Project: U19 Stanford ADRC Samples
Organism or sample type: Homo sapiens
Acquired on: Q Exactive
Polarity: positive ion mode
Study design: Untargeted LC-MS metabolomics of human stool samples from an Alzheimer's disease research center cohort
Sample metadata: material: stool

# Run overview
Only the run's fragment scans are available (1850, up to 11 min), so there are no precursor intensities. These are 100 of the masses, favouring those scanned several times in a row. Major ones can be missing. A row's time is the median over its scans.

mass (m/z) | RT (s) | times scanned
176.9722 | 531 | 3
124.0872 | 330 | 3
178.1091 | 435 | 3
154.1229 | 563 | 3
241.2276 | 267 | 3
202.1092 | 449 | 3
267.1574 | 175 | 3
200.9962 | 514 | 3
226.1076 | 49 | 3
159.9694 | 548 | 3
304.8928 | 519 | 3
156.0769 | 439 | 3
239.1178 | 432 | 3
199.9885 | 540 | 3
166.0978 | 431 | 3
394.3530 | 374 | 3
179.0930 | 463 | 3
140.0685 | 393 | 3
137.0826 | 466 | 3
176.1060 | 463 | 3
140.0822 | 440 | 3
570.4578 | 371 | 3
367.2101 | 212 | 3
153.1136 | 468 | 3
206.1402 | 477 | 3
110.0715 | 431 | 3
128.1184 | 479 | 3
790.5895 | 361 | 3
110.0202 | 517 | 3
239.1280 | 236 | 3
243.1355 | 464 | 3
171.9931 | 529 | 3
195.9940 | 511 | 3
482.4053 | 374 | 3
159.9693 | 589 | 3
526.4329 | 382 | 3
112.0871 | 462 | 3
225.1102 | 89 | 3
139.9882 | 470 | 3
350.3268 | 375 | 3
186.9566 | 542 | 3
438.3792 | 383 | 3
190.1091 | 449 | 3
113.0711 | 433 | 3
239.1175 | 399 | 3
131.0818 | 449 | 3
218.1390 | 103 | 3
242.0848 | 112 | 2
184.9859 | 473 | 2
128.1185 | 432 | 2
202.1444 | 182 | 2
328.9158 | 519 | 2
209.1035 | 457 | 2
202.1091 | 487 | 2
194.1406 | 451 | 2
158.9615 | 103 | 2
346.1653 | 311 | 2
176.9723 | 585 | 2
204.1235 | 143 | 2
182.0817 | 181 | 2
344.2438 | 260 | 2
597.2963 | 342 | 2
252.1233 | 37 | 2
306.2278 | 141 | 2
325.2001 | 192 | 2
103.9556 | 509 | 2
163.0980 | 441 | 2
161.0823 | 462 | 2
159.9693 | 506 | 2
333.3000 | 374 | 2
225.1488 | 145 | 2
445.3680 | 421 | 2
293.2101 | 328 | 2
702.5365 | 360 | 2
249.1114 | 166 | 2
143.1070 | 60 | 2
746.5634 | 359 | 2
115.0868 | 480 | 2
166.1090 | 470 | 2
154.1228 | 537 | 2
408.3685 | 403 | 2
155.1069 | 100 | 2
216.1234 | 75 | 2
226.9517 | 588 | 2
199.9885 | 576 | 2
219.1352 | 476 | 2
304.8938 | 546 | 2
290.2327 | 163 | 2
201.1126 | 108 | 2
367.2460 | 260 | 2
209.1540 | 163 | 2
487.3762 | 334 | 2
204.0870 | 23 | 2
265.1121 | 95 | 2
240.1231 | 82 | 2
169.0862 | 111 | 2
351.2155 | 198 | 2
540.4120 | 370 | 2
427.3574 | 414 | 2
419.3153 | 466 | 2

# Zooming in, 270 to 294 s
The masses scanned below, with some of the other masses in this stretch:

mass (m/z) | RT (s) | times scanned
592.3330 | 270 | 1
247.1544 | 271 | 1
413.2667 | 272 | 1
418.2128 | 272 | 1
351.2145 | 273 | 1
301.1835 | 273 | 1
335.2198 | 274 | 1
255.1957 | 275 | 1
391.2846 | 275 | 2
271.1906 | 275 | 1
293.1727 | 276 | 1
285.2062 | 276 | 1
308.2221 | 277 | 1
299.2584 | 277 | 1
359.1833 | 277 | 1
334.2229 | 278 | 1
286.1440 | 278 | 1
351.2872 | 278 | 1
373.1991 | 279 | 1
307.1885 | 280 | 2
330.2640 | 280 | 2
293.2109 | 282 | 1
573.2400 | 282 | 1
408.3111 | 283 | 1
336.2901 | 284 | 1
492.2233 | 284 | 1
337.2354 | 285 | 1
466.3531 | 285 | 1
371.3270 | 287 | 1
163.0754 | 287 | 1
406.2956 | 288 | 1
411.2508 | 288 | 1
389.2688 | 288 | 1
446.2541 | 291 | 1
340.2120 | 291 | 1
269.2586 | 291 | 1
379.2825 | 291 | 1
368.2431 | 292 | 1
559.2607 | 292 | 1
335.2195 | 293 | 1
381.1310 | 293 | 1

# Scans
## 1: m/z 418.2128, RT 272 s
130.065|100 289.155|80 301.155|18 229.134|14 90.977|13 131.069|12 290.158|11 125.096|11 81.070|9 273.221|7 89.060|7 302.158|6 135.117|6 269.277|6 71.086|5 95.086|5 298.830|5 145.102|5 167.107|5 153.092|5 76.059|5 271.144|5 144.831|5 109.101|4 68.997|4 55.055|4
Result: Likely formula C25H27N3O3 ([M+H]+, ion C25H28N3O3+).
Peak formulas, by exact mass:
  m/z 68.997 C3HO2+
  m/z 71.086 C5H11+
  m/z 81.070 C6H9+
  m/z 95.086 C7H11+
  m/z 109.101 C8H13+
  m/z 125.096 C8H13O+
  m/z 130.065 C9H8N+
  m/z 135.117 C10H15+
  m/z 145.102 C11H13+
  m/z 153.092 C9H13O2+
  m/z 167.107 C10H15O2+
  m/z 229.134 C14H17N2O+
  m/z 271.144 C16H19N2O2+
  m/z 289.155 C16H21N2O3+
  m/z 301.155 C17H21N2O3+

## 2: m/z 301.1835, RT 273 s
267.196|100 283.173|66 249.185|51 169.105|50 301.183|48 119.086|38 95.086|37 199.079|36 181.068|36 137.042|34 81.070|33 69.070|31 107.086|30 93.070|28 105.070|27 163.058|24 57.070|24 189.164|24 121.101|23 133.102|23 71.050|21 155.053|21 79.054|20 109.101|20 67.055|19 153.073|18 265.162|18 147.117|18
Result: The ion is best explained as C16H29O3S+.
Peak formulas, by exact mass:
  m/z 57.070 C4H9+
  m/z 67.055 C5H7+
  m/z 69.070 C5H9+
  m/z 71.050 C4H7O+
  m/z 79.054 C6H7+
  m/z 81.070 C6H9+
  m/z 93.070 C7H9+
  m/z 95.086 C7H11+
  m/z 105.070 C8H9+
  m/z 107.086 C8H11+
  m/z 109.101 C8H13+
  m/z 119.086 C9H11+
  m/z 121.101 C9H13+
  m/z 133.102 C10H13+
  m/z 137.042 C8H9S+
  m/z 147.117 C11H15+
  m/z 153.073 C9H13S+
  m/z 155.053 C8H11OS+
  m/z 163.058 C10H11S+
  m/z 169.105 C10H17S+
  m/z 189.164 C14H21+
  m/z 199.079 C10H15O2S+
  m/z 249.185 C16H25O2+
  m/z 265.162 C16H25OS+
  m/z 267.196 C16H27O3+
  m/z 283.173 C16H27O2S+
  m/z 301.183 C16H29O3S+ precursor

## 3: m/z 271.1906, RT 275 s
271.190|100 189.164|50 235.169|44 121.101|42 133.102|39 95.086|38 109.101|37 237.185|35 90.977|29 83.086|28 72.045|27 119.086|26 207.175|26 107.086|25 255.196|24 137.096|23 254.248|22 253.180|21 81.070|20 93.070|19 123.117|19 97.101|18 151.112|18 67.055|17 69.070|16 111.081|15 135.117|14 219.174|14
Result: Likely formula C15H26O4 ([M+H]+, ion C15H27O4+).
Peak formulas, by exact mass:
  m/z 67.055 C5H7+
  m/z 69.070 C5H9+
  m/z 81.070 C6H9+
  m/z 83.086 C6H11+
  m/z 93.070 C7H9+
  m/z 95.086 C7H11+
  m/z 97.101 C7H13+
  m/z 107.086 C8H11+
  m/z 109.101 C8H13+
  m/z 111.081 C7H11O+
  m/z 119.086 C9H11+
  m/z 121.101 C9H13+
  m/z 123.117 C9H15+
  m/z 133.102 C10H13+
  m/z 135.117 C10H15+
  m/z 137.096 C9H13O+
  m/z 151.112 C10H15O+
  m/z 189.164 C14H21+
  m/z 207.175 C14H23O+
  m/z 235.169 C15H23O2+
  m/z 253.180 C15H25O3+
  m/z 271.190 C15H27O4+ precursor

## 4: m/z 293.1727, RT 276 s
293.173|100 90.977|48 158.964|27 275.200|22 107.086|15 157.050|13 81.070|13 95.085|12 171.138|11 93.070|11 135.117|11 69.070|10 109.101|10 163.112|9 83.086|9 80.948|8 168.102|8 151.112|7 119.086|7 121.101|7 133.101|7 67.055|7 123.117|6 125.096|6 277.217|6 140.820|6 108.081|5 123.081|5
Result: Appears at about the same time as scan 3, and the two masses fit one molecule, C15H26O4, as [M+H]+ there and [M+Na]+ here. The ion is then C15H26NaO4+.
Peak formulas, by exact mass:
  m/z 67.055 C5H7+
  m/z 69.070 C5H9+
  m/z 81.070 C6H9+
  m/z 83.086 C6H11+
  m/z 93.070 C7H9+
  m/z 95.085 C7H11+
  m/z 107.086 C8H11+
  m/z 109.101 C8H13+
  m/z 119.086 C9H11+
  m/z 121.101 C9H13+
  m/z 123.081 C8H11O+
  m/z 123.117 C9H15+
  m/z 125.096 C8H13O+
  m/z 133.101 C10H13+
  m/z 135.117 C10H15+
  m/z 151.112 C10H15O+
  m/z 157.050 C7H9O4+
  m/z 163.112 C11H15O+
  m/z 171.138 C10H19O2+
  m/z 293.173 C15H26NaO4+ precursor

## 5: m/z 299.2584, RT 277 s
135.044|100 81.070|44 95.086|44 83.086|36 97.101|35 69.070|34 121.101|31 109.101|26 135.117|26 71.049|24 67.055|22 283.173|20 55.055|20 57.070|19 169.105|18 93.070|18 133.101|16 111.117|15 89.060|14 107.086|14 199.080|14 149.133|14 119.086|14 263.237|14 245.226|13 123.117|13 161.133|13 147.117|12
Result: Ion formula C18H35O3+; adduct and structure open.
Peak formulas, by exact mass:
  m/z 55.055 C4H7+
  m/z 57.070 C4H9+
  m/z 67.055 C5H7+
  m/z 69.070 C5H9+
  m/z 71.049 C4H7O+
  m/z 81.070 C6H9+
  m/z 83.086 C6H11+
  m/z 93.070 C7H9+
  m/z 95.086 C7H11+
  m/z 97.101 C7H13+
  m/z 107.086 C8H11+
  m/z 109.101 C8H13+
  m/z 111.117 C8H15+
  m/z 119.086 C9H11+
  m/z 121.101 C9H13+
  m/z 123.117 C9H15+
  m/z 133.101 C10H13+
  m/z 135.117 C10H15+
  m/z 147.117 C11H15+
  m/z 149.133 C11H17+
  m/z 161.133 C12H17+
  m/z 245.226 C18H29+
  m/z 263.237 C18H31O+

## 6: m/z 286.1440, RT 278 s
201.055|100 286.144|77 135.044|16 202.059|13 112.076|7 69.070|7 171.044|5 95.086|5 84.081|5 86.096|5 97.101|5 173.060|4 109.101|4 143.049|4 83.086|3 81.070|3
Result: Tentative: Piperine (C17H19NO3, [M+H]+), O=C(C=CC=Cc1ccc2c(c1)OCO2)N1CCCCC1, or a close isomer.
Peak formulas, by exact mass:
  m/z 69.070 C5H9+
  m/z 84.081 C5H10N+
  m/z 86.096 C5H12N+
  m/z 112.076 C6H10NO+
  m/z 135.044 C8H7O2+
  m/z 143.049 C10H7O+
  m/z 171.044 C11H7O2+
  m/z 173.060 C11H9O2+
  m/z 201.055 C12H9O3+
  m/z 286.144 C17H20NO3+ precursor

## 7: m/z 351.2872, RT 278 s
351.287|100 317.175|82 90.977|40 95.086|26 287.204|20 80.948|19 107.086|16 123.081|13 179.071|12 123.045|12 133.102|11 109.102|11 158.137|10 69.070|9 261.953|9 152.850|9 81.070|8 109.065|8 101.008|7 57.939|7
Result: Low-mass fragments fit 133.102 C10H13+, 123.081 C8H11O+, 123.045 C7H7O2+, 109.102 C8H13+, 109.065 C7H9O+, 107.086 C8H11+, 95.086 C7H11+, 81.070 C6H9+, 69.070 C5H9+. Formula: undetermined. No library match.

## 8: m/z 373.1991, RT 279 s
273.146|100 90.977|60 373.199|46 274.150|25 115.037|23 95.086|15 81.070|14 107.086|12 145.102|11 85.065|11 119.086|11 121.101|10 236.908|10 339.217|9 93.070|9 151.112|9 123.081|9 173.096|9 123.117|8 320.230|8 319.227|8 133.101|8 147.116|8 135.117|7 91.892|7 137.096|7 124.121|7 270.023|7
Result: Likely formula C20H30O5 ([M+Na]+, ion C20H30NaO5+).
Peak formulas, by exact mass:
  m/z 81.070 C6H9+
  m/z 85.065 C5H9O+
  m/z 93.070 C7H9+
  m/z 95.086 C7H11+
  m/z 107.086 C8H11+
  m/z 115.037 C3H8NaO3+
  m/z 119.086 C9H11+
  m/z 121.101 C9H13+
  m/z 123.081 C8H11O+
  m/z 123.117 C9H15+
  m/z 133.101 C10H13+
  m/z 135.117 C10H15+
  m/z 137.096 C9H13O+
  m/z 145.102 C11H13+
  m/z 147.116 C11H15+
  m/z 151.112 C10H15O+
  m/z 173.096 C12H13O+
  m/z 273.146 C15H22NaO3+
  m/z 373.199 C20H30NaO5+ precursor

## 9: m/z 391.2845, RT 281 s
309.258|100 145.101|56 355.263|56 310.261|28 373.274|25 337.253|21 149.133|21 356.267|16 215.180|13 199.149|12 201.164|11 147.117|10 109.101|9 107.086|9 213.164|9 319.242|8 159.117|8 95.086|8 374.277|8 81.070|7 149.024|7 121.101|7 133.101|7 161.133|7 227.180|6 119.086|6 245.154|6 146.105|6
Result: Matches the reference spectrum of 12-Ketolithocholic acid. Formula C24H38O4, ion [M+H]+, structure CC(CCC(=O)O)C1CCC2C3CCC4CC(O)CCC4(C)C3CC(=O)C12C.
Peak formulas, by exact mass:
  m/z 81.070 C6H9+
  m/z 95.086 C7H11+
  m/z 107.086 C8H11+
  m/z 109.101 C8H13+
  m/z 119.086 C9H11+
  m/z 121.101 C9H13+
  m/z 133.101 C10H13+
  m/z 145.101 C11H13+
  m/z 147.117 C11H15+
  m/z 149.133 C11H17+
  m/z 159.117 C12H15+
  m/z 161.133 C12H17+
  m/z 199.149 C15H19+
  m/z 201.164 C15H21+
  m/z 213.164 C16H21+
  m/z 215.180 C16H23+
  m/z 227.180 C17H23+
  m/z 245.154 C16H21O2+
  m/z 309.258 C23H33+
  m/z 319.242 C24H31+
  m/z 337.253 C24H33O+
  m/z 355.263 C24H35O2+
  m/z 373.274 C24H37O3+

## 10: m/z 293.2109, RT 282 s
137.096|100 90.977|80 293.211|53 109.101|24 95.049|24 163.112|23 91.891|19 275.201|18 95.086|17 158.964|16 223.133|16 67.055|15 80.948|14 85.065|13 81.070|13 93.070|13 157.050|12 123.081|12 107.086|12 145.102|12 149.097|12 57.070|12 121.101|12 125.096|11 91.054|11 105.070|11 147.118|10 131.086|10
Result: Ion formula C18H29O3+; adduct and structure open.
Peak formulas, by exact mass:
  m/z 57.070 C4H9+
  m/z 67.055 C5H7+
  m/z 81.070 C6H9+
  m/z 85.065 C5H9O+
  m/z 91.054 C7H7+
  m/z 93.070 C7H9+
  m/z 95.049 C6H7O+
  m/z 95.086 C7H11+
  m/z 105.070 C8H9+
  m/z 107.086 C8H11+
  m/z 109.101 C8H13+
  m/z 121.101 C9H13+
  m/z 123.081 C8H11O+
  m/z 125.096 C8H13O+
  m/z 131.086 C10H11+
  m/z 137.096 C9H13O+
  m/z 145.102 C11H13+
  m/z 147.118 C11H15+
  m/z 149.097 C10H13O+
  m/z 163.112 C11H15O+
  m/z 223.133 C13H19O3+
  m/z 275.201 C18H27O2+
  m/z 293.211 C18H29O3+ precursor

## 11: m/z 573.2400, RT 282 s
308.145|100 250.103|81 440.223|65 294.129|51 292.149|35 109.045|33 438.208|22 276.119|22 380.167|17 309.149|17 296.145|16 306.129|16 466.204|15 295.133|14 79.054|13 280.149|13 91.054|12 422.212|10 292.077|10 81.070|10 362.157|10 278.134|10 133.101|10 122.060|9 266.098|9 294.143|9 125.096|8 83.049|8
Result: Likely formula C33H33FN2O6 ([M+H]+, ion C33H34FN2O6+).
Peak formulas, by exact mass:
  m/z 79.054 C6H7+
  m/z 81.070 C6H9+
  m/z 83.049 C5H7O+
  m/z 91.054 C7H7+
  m/z 109.045 C7H6F+
  m/z 122.060 C7H8NO+
  m/z 125.096 C8H13O+
  m/z 133.101 C10H13+
  m/z 250.103 C17H13FN+
  m/z 266.098 C17H13FNO+
  m/z 276.119 C19H15FN+
  m/z 278.134 C19H17FN+
  m/z 292.149 C20H19FN+
  m/z 294.129 C19H17FNO+
  m/z 296.145 C19H19FNO+
  m/z 362.157 C23H21FNO2+
  m/z 466.204 C27H29FNO5+

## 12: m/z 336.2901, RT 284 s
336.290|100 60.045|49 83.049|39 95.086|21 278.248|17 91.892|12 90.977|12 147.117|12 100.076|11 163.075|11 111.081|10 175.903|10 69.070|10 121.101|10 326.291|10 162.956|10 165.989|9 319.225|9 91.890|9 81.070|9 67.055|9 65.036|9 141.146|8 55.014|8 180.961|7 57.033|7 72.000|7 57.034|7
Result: Ion formula C21H38NO2+; adduct and structure open.
Structure candidates for C21H34O2 [M+NH4]+, most likely first:
  3alpha-hydroxy-5alpha-pregnan-20-one, CC(=O)C1CCC2C3CCC4CC(O)CCC4(C)C3CCC12C (7%)
  Methasterone, CC1CC2(C)C(CCC3C2CCC2(C)C3CCC2(C)O)CC1=O (4%)
  something else (89%)
Peak formulas, by exact mass:
  m/z 57.034 C3H5O+
  m/z 60.045 C2H6NO+
  m/z 67.055 C5H7+
  m/z 69.070 C5H9+
  m/z 81.070 C6H9+
  m/z 83.049 C5H7O+
  m/z 95.086 C7H11+
  m/z 100.076 C5H10NO+
  m/z 111.081 C7H11O+
  m/z 121.101 C9H13+
  m/z 147.117 C11H15+
  m/z 163.075 C10H11O2+
  m/z 278.248 C18H32NO+
  m/z 336.290 C21H38NO2+ precursor

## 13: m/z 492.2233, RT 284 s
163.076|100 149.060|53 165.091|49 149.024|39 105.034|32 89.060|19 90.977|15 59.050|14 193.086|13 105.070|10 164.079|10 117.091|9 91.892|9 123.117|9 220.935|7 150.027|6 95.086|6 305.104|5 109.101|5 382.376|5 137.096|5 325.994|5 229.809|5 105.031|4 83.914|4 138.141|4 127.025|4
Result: Ion formula probably C25H34NO9+.
Structure candidates for C25H30O9 [M+NH4]+, most likely first:
  O=C(OCCOCCOCCOCCOCCOC(=O)c1ccccc1)C(=O)c1ccccc1 (19%)
  something else (81%)
Peak formulas, by exact mass:
  m/z 59.050 C3H7O+
  m/z 89.060 C4H9O2+
  m/z 95.086 C7H11+
  m/z 105.034 C7H5O+
  m/z 105.070 C8H9+
  m/z 109.101 C8H13+
  m/z 117.091 C6H13O2+
  m/z 123.117 C9H15+
  m/z 137.096 C9H13O+
  m/z 149.024 C8H5O3+
  m/z 149.060 C9H9O2+
  m/z 163.076 C10H11O2+
  m/z 165.091 C10H13O2+
  m/z 193.086 C11H13O3+

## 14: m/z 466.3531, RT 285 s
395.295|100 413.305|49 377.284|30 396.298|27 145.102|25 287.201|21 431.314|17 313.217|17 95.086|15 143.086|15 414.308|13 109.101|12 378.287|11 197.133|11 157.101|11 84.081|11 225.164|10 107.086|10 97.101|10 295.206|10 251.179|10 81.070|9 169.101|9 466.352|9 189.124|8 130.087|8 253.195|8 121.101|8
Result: Likely formula C27H44O5 ([M+NH4]+, ion C27H48NO5+).
Structure candidates for C27H44O5 [M+NH4]+, most likely first:
  3alpha,12alpha-Dihydroxy-7-oxo-5beta-cholestan-26-oic acid, CC(CCCC(C)C1CCC2C3C(=O)CC4CC(O)CCC4(C)C3CC(O)C12C)C(=O)O (15%)
  CC1(C)CCC(C(C)(O)C2CCC3(O)C4=CCC5CC(O)C(O)CC5(C)C4CCC23C)O1 (4%)
  something else (81%)
Peak formulas, by exact mass:
  m/z 81.070 C6H9+
  m/z 95.086 C7H11+
  m/z 97.101 C7H13+
  m/z 107.086 C8H11+
  m/z 109.101 C8H13+
  m/z 121.101 C9H13+
  m/z 143.086 C11H11+
  m/z 145.102 C11H13+
  m/z 157.101 C12H13+
  m/z 169.101 C13H13+
  m/z 197.133 C15H17+
  m/z 225.164 C17H21+
  m/z 251.179 C19H23+
  m/z 253.195 C19H25+
  m/z 377.284 C27H37O+
  m/z 395.295 C27H39O2+
  m/z 413.305 C27H41O3+
  m/z 466.352 C27H48NO5+ precursor

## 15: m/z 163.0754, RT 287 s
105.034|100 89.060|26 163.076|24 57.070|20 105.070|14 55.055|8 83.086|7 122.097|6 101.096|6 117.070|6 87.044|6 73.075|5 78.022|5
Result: Ion formula C10H11O2+; adduct and structure open.
Peak formulas, by exact mass:
  m/z 55.055 C4H7+
  m/z 87.044 C4H7O2+
  m/z 105.034 C7H5O+
  m/z 105.070 C8H9+
  m/z 117.070 C9H9+
  m/z 163.076 C10H11O2+ precursor

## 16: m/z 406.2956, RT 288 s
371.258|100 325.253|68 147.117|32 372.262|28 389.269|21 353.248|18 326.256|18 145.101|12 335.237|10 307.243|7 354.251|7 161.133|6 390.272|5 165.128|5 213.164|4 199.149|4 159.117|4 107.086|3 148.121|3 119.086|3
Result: Ion formula C24H40NO4+; adduct and structure open.
Peak formulas, by exact mass:
  m/z 145.101 C11H13+
  m/z 147.117 C11H15+
  m/z 161.133 C12H17+
  m/z 165.128 C11H17O+
  m/z 213.164 C16H21+
  m/z 307.243 C23H31+
  m/z 325.253 C23H33O+
  m/z 335.237 C24H31O+
  m/z 353.248 C24H33O2+
  m/z 371.258 C24H35O3+
  m/z 389.269 C24H37O4+

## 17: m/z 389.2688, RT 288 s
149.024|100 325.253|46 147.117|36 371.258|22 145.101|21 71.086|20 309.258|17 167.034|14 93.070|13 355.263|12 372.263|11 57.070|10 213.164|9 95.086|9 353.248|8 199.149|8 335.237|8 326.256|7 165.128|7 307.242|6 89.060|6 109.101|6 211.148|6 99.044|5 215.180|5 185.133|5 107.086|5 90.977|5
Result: Ion formula C24H37O4+; adduct and structure open. Likely class: Steroids and steroid derivatives.
Peak formulas, by exact mass:
  m/z 57.070 C4H9+
  m/z 71.086 C5H11+
  m/z 93.070 C7H9+
  m/z 95.086 C7H11+
  m/z 99.044 C5H7O2+
  m/z 107.086 C8H11+
  m/z 109.101 C8H13+
  m/z 145.101 C11H13+
  m/z 147.117 C11H15+
  m/z 149.024 C8H5O3+
  m/z 165.128 C11H17O+
  m/z 167.034 C8H7O4+
  m/z 185.133 C14H17+
  m/z 199.149 C15H19+
  m/z 211.148 C16H19+
  m/z 213.164 C16H21+
  m/z 215.180 C16H23+
  m/z 307.242 C23H31+
  m/z 309.258 C23H33+
  m/z 325.253 C23H33O+
  m/z 335.237 C24H31O+
  m/z 353.248 C24H33O2+
  m/z 371.258 C24H35O3+

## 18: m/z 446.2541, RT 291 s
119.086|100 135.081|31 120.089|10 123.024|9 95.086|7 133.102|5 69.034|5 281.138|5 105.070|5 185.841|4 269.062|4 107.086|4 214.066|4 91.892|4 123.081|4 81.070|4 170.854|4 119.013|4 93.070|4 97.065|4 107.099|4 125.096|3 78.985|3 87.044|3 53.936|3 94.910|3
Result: Likely formula C25H32O6 ([M+NH4]+, ion C25H36NO6+). A better scan would help confirm this.
Structure candidates for C25H32O6 [M+NH4]+, most likely first:
  Cc1ccc(C2OC(C(O)CO)C3OC(c4ccc(C)c(C)c4)OC(C)C3O2)cc1C (12%)
  Cc1ccc(C2OC3COC(c4ccc(C(C)C)cc4)OC3C(C(O)CO)O2)cc1C (8%)
  Cc1ccc(C2OCC3OC(c4ccc(C(C)C)cc4)OC(C(O)CO)C3O2)cc1C (5%)
  something else (75%)
Peak formulas, by exact mass:
  m/z 69.034 C4H5O+
  m/z 95.086 C7H11+
  m/z 105.070 C8H9+
  m/z 107.086 C8H11+
  m/z 119.086 C9H11+
  m/z 123.081 C8H11O+
  m/z 133.102 C10H13+
  m/z 135.081 C9H11O+

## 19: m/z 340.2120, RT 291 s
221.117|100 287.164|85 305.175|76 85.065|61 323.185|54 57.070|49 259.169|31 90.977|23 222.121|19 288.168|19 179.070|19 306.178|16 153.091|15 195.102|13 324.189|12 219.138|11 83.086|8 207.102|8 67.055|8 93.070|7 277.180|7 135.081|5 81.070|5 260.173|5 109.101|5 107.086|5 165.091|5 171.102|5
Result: Likely formula C18H26O5 ([M+NH4]+, ion C18H30NO5+).
Peak formulas, by exact mass:
  m/z 57.070 C4H9+
  m/z 67.055 C5H7+
  m/z 81.070 C6H9+
  m/z 83.086 C6H11+
  m/z 85.065 C5H9O+
  m/z 93.070 C7H9+
  m/z 107.086 C8H11+
  m/z 109.101 C8H13+
  m/z 135.081 C9H11O+
  m/z 153.091 C9H13O2+
  m/z 165.091 C10H13O2+
  m/z 171.102 C9H15O3+
  m/z 179.070 C10H11O3+
  m/z 195.102 C11H15O3+
  m/z 207.102 C12H15O3+
  m/z 219.138 C14H19O2+
  m/z 221.117 C13H17O3+
  m/z 259.169 C17H23O2+
  m/z 277.180 C17H25O3+
  m/z 287.164 C18H23O3+
  m/z 305.175 C18H25O4+
  m/z 323.185 C18H27O5+

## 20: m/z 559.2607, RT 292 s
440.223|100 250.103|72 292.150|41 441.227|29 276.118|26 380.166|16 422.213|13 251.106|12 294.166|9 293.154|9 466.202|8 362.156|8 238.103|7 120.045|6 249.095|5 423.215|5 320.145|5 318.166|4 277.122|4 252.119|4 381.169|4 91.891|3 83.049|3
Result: Likely formula C33H35FN2O5 ([M+H]+, ion C33H36FN2O5+).
Peak formulas, by exact mass:
  m/z 120.045 C7H6NO+
  m/z 238.103 C16H13FN+
  m/z 250.103 C17H13FN+
  m/z 276.118 C19H15FN+
  m/z 292.150 C20H19FN+
  m/z 294.166 C20H21FN+
  m/z 318.166 C22H21FN+

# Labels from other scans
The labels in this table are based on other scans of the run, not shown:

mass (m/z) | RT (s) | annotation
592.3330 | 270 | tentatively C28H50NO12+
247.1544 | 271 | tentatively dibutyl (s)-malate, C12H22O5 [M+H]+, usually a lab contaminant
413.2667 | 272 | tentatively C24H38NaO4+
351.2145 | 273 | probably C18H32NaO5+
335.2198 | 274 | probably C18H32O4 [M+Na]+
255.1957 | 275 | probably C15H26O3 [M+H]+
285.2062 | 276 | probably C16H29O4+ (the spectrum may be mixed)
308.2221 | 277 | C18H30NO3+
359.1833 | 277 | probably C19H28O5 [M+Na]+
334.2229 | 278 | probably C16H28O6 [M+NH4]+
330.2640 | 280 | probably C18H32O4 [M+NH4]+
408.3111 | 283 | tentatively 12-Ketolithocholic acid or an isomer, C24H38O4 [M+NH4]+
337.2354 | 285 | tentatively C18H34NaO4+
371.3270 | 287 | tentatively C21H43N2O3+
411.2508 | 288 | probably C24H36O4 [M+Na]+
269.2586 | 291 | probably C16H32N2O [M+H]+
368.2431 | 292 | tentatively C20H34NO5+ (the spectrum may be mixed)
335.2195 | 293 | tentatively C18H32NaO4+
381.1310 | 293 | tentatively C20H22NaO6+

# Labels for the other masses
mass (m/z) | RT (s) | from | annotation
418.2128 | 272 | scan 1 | probably C25H27N3O3 [M+H]+
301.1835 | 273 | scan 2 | C16H29O3S+
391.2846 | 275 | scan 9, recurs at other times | putatively 12-Ketolithocholic acid, C24H38O4 [M+H]+ (perhaps background, or a peak's tail)
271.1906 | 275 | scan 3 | probably C15H26O4 [M+H]+
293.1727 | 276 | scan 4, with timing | probably [M+Na]+ of the molecule that gives 271.1906 (C15H26O4)
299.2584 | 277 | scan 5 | C18H35O3+
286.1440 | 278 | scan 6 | tentatively Piperine or an isomer, C17H19NO3 [M+H]+
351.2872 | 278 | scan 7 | no label
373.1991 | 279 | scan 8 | probably C20H30O5 [M+Na]+
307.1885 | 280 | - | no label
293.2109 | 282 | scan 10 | C18H29O3+
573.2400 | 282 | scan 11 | probably C33H33FN2O6 [M+H]+
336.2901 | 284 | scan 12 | C21H38NO2+
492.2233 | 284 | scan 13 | tentatively C25H34NO9+
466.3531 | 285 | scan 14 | probably C27H44O5 [M+NH4]+
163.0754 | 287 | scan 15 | C10H11O2+
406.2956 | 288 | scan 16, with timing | probably [M+NH4]+ of the molecule that gives 411.2508 (C24H36O4)
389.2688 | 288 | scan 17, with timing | probably [M+H]+ of the molecule that gives 411.2508 (C24H36O4)
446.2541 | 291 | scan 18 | probably C25H32O6 [M+NH4]+
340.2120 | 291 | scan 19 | probably C18H26O5 [M+NH4]+
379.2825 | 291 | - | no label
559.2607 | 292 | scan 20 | probably C33H35FN2O5 [M+H]+

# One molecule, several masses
- At 275 s, 2 masses probably come from one molecule, C15H26O4: 271.1906 [M+H]+ and 293.1727 [M+Na]+.
- At 288 s, 3 masses probably come from one molecule, C24H36O4: 411.2508 [M+Na]+, 389.2688 [M+H]+ and 406.2956 [M+NH4]+.